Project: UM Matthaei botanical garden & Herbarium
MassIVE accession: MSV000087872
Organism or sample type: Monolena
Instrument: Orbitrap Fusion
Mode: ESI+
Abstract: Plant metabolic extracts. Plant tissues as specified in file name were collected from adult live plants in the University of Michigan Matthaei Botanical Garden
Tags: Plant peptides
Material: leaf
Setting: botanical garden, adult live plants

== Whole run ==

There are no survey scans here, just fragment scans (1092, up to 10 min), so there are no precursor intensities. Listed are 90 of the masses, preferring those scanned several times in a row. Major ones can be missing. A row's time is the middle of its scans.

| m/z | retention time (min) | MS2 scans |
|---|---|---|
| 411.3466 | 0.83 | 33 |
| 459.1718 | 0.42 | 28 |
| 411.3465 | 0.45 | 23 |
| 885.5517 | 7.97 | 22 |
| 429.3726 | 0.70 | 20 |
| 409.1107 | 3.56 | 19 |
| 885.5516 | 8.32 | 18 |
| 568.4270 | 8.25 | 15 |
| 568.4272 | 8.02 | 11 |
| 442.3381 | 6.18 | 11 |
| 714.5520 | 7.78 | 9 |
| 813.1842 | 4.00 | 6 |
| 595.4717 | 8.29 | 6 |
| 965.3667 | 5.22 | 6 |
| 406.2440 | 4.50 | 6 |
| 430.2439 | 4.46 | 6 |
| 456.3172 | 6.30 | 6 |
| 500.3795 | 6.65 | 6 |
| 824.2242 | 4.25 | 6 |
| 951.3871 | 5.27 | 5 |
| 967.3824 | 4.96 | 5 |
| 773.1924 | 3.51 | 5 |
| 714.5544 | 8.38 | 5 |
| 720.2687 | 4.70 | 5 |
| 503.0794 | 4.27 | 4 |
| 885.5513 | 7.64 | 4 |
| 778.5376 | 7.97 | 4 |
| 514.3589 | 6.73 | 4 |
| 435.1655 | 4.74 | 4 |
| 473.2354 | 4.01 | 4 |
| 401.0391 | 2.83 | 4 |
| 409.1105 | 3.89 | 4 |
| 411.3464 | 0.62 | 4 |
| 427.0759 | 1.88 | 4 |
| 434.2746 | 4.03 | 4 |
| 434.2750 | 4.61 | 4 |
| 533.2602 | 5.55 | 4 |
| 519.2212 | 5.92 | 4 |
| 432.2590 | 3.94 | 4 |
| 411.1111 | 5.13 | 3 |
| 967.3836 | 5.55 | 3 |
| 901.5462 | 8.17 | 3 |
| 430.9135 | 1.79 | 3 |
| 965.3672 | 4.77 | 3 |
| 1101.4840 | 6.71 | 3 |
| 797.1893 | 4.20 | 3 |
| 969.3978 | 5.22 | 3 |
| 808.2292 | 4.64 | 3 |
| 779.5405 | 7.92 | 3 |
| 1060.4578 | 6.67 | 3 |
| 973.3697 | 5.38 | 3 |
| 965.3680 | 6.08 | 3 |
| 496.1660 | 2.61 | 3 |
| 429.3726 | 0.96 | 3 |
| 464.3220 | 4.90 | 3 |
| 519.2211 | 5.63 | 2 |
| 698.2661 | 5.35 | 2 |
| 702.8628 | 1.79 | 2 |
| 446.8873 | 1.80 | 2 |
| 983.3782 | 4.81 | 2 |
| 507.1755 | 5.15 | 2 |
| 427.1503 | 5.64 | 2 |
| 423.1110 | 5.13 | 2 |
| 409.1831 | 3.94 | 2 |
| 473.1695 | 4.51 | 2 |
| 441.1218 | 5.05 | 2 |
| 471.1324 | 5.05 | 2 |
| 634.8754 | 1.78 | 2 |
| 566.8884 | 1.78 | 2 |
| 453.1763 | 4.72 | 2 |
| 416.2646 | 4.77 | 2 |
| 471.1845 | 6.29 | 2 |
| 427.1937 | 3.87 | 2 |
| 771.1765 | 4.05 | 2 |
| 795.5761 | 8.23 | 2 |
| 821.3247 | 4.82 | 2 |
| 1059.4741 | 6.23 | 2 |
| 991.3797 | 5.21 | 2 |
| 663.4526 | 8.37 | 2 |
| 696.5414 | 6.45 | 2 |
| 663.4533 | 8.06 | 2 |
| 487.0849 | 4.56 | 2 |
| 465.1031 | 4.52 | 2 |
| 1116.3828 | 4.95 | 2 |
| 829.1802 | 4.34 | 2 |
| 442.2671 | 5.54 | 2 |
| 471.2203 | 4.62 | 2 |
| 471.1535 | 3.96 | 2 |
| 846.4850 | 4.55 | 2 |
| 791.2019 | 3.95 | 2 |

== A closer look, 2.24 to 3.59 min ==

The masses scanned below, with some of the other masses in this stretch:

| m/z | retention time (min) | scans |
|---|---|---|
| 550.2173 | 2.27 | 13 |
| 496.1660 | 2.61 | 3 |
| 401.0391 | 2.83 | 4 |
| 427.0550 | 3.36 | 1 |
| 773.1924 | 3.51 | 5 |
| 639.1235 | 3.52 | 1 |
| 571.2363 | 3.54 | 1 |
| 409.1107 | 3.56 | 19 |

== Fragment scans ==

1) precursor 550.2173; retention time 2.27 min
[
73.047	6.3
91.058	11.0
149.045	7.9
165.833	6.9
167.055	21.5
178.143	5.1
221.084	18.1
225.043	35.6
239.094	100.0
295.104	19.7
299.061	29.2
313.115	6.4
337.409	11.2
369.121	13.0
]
Likely siloxane background ion.

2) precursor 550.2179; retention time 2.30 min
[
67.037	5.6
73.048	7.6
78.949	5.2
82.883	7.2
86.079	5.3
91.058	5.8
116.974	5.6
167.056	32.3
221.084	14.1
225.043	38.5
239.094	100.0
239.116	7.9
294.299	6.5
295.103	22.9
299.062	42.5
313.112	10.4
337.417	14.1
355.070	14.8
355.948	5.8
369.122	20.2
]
Likely siloxane background ion.

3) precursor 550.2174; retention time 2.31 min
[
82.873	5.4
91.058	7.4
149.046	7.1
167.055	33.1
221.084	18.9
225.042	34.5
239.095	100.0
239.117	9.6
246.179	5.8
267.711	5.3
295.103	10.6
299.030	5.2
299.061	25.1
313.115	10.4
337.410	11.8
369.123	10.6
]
Likely siloxane background ion.

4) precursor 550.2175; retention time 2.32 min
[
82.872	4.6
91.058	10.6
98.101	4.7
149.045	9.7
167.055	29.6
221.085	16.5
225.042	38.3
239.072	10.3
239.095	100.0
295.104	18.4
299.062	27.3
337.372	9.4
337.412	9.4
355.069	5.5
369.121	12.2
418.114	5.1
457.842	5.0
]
Likely siloxane background ion.

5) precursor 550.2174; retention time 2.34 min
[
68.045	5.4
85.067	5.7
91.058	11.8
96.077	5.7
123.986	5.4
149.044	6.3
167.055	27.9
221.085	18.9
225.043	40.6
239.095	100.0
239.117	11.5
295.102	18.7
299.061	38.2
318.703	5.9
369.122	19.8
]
Likely siloxane background ion.

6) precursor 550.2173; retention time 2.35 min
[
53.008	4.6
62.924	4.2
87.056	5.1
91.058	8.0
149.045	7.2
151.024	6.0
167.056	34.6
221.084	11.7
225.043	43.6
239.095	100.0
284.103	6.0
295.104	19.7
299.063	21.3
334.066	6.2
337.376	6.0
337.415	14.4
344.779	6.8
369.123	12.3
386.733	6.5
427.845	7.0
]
Likely siloxane background ion.

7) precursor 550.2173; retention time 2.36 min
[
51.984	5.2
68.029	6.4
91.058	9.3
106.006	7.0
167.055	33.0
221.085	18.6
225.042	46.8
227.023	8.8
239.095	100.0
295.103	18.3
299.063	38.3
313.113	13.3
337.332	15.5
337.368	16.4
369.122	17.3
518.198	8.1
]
Likely siloxane background ion.

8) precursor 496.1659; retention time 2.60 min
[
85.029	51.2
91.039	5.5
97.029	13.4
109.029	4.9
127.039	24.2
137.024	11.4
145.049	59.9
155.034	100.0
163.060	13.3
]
Ion formula C19H30NO14+; adduct and structure open.
Annotated peaks: 85.029 C4H5O2+; 91.039 C3H7O3+; 97.029 C5H5O2+; 109.029 C6H5O2+; 127.039 C6H7O3+; 137.024 C7H5O3+; 145.049 C6H9O4+; 155.034 C7H7O4+; 163.060 C6H11O5+

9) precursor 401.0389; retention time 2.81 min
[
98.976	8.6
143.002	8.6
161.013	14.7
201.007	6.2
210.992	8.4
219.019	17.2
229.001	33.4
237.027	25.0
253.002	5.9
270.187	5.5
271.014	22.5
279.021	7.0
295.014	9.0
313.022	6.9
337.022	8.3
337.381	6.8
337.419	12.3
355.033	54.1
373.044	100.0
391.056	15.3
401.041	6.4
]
Likely metal adduct ion.

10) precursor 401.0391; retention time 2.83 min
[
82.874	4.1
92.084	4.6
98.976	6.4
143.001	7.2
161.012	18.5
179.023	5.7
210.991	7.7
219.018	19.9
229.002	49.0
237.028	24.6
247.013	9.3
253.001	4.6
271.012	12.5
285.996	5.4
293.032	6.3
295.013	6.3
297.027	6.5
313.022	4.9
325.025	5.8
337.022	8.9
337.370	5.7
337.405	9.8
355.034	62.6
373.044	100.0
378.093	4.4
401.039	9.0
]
Likely metal adduct ion.

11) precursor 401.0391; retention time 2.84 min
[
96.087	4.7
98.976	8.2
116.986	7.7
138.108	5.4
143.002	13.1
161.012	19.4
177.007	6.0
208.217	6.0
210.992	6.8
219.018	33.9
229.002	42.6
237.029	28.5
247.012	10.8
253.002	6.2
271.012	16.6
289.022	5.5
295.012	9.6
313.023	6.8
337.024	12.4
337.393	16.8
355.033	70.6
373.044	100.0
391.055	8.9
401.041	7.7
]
Likely metal adduct ion.

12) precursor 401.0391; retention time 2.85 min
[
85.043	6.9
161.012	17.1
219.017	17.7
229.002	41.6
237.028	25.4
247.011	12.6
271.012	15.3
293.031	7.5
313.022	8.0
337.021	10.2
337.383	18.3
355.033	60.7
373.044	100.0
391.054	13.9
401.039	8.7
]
Likely metal adduct ion.

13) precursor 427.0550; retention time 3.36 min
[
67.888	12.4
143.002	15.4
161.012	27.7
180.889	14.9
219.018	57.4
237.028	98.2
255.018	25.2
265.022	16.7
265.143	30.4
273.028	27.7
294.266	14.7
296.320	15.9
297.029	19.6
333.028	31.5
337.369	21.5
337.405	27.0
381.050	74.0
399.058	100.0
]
Likely metal adduct ion.

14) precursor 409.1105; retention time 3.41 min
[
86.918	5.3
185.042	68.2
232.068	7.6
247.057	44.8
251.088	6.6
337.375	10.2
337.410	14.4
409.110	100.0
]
Best ion formula, uncertain: C17H22NaO10+.
Annotated peaks: 185.042 C6H10NaO5+; 247.057 C11H12NaO5+; 251.088 C11H16NaO5+; 409.110 C17H22NaO10+ (precursor)

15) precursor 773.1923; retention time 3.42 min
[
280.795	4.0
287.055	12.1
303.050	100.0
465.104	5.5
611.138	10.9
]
C36H37O19+; most likely C36H37O19 as [M]+. No structure assigned. Likely class: Flavonoids.
Annotated peaks: 287.055 C15H11O6+; 303.050 C15H11O7+; 465.104 C21H21O12+; 611.138 C30H27O14+
Structure candidates for C36H37O19 [M]+, most likely first: O=C(C=Cc1ccc(O)cc1)OCC1OC(Oc2cc3c(OC4OC(CO)C(O)C(O)C4O)cc(O)cc3[o+]c2-c2cc(O)c(O)c(O)c2)C(O)C(O)C1O 10%; other 90%

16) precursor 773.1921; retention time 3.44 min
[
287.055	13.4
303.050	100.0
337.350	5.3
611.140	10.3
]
C36H37O19+; most likely C36H37O19 as [M]+. No structure assigned. Likely class: Flavonoids.
Annotated peaks: 287.055 C15H11O6+; 303.050 C15H11O7+; 611.140 C30H27O14+
Structure candidates for C36H37O19 [M]+, most likely first: O=C(C=Cc1ccc(O)cc1)OCC1OC(Oc2cc3c(OC4OC(CO)C(O)C(O)C4O)cc(O)cc3[o+]c2-c2cc(O)c(O)c(O)c2)C(O)C(O)C1O 10%; other 90%

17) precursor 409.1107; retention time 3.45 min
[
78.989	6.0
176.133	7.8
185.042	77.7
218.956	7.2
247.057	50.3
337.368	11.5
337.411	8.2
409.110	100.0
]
Best ion formula, uncertain: C17H22NaO10+.
Annotated peaks: 185.042 C6H10NaO5+; 247.057 C11H12NaO5+; 409.110 C17H22NaO10+ (precursor)

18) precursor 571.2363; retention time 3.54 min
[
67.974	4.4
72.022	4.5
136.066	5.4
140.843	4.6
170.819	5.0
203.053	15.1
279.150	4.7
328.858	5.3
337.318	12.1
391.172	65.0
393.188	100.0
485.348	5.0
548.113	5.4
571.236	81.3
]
C25H40NaO13+; most likely C25H40O13 as [M+Na]+. No structure assigned. This ion alone may not settle the call.
Annotated peaks: 203.053 C6H12NaO6+; 391.172 C19H28NaO7+; 393.188 C19H30NaO7+; 571.236 C25H40NaO13+ (precursor)

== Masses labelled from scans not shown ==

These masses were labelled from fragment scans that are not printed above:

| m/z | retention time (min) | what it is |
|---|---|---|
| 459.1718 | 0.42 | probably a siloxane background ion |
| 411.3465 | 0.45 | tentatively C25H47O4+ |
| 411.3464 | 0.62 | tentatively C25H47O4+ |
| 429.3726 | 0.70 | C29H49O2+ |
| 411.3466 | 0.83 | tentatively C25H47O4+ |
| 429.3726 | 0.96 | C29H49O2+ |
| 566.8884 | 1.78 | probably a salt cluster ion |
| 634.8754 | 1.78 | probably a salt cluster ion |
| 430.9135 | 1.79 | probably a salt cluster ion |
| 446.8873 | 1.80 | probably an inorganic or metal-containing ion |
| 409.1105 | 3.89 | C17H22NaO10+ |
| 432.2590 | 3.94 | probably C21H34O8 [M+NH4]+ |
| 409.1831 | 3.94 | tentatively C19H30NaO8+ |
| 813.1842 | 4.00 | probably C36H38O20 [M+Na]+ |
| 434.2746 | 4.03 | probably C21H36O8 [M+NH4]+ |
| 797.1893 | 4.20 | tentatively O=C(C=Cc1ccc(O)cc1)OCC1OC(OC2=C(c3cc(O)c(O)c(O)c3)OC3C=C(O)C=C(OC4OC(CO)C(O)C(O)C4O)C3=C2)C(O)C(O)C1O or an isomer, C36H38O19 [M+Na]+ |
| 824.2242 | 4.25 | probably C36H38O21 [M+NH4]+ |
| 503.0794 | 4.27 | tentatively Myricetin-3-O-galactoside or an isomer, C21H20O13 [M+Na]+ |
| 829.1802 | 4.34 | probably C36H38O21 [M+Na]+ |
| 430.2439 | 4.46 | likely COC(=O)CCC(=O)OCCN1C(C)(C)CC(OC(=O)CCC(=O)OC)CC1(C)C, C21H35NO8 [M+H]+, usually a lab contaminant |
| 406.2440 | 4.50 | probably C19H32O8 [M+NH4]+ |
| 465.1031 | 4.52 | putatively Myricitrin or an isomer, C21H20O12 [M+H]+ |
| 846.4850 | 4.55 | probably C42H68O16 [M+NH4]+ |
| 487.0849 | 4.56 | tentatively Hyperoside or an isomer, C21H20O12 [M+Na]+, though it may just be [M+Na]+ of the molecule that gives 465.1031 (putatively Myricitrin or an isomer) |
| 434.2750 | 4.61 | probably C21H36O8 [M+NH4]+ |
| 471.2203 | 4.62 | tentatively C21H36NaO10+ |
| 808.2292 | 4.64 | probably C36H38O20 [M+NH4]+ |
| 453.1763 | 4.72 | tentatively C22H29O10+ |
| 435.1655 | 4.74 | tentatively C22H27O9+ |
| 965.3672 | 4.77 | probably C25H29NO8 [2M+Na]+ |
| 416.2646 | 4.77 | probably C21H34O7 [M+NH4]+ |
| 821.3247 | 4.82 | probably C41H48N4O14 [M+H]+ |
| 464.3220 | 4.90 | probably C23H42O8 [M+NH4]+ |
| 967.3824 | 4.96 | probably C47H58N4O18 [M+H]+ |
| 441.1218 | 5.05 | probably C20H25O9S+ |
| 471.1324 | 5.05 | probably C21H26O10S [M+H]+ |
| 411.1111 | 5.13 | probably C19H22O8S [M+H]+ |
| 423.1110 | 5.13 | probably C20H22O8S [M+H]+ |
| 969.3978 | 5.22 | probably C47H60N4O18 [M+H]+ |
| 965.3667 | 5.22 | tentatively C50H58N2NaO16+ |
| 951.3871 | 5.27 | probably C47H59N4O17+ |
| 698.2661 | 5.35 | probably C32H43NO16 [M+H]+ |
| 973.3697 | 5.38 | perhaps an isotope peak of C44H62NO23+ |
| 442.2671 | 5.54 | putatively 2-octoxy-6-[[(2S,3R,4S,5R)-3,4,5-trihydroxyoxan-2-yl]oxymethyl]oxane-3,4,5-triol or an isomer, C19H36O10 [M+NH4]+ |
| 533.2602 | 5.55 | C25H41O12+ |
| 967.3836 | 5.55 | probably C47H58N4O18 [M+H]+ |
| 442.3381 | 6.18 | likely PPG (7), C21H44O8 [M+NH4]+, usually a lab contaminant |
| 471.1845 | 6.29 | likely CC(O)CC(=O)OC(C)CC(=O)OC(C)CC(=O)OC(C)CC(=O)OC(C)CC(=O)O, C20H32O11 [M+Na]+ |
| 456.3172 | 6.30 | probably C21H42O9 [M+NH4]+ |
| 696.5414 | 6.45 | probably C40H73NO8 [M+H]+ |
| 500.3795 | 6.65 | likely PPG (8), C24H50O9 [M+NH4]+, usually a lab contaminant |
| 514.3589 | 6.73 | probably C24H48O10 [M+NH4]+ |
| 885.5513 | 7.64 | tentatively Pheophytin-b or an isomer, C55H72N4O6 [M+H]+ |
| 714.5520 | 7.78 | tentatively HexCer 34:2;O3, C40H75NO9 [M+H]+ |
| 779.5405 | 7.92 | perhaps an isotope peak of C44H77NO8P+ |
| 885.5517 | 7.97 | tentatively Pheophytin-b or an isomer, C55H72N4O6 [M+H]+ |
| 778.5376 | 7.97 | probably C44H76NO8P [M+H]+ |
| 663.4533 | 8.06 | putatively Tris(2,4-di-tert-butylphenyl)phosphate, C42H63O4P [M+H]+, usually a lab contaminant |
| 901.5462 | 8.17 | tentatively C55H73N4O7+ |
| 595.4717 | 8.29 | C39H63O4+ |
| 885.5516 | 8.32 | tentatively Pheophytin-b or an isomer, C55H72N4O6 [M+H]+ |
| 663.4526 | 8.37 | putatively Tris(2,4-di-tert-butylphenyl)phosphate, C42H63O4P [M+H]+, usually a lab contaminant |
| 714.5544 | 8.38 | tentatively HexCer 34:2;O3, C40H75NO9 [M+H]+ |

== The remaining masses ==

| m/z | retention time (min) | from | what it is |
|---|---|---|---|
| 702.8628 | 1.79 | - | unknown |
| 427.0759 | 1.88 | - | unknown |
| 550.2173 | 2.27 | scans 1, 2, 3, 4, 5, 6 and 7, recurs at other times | probably a siloxane background ion (perhaps background, or a peak's tail) |
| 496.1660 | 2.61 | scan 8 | C19H30NO14+ |
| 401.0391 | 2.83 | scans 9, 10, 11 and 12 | probably a metal adduct ion |
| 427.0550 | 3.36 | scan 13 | probably a metal adduct ion |
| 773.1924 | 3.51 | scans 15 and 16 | probably C36H37O19 [M]+ |
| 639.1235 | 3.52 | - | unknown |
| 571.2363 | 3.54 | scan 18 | probably C25H40O13 [M+Na]+ |
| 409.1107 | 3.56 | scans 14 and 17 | tentatively C17H22NaO10+ |
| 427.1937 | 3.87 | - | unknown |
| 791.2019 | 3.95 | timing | probably [M+H]+ of the molecule that gives 813.1842 (C36H38O20) |
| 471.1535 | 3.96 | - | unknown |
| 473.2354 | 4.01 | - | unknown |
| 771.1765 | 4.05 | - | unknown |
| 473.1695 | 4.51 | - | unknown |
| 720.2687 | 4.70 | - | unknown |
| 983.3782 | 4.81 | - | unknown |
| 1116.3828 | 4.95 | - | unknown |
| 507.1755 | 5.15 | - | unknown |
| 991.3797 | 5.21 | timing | probably [M+Na]+ of the molecule that gives 969.3978 (C47H60N4O18) |
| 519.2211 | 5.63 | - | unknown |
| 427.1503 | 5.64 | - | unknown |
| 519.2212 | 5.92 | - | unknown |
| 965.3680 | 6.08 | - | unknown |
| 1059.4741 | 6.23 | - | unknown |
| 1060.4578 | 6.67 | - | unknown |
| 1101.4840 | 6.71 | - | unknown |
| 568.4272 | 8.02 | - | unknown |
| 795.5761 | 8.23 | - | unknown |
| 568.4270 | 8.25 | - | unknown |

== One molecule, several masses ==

- At 4.00 min, 2 masses probably come from one molecule, C36H38O20: 813.1842 [M+Na]+ and 791.2019 [M+H]+.
- At 5.22 min, 2 masses probably come from one molecule, C47H60N4O18: 969.3978 [M+H]+ and 991.3797 [M+Na]+.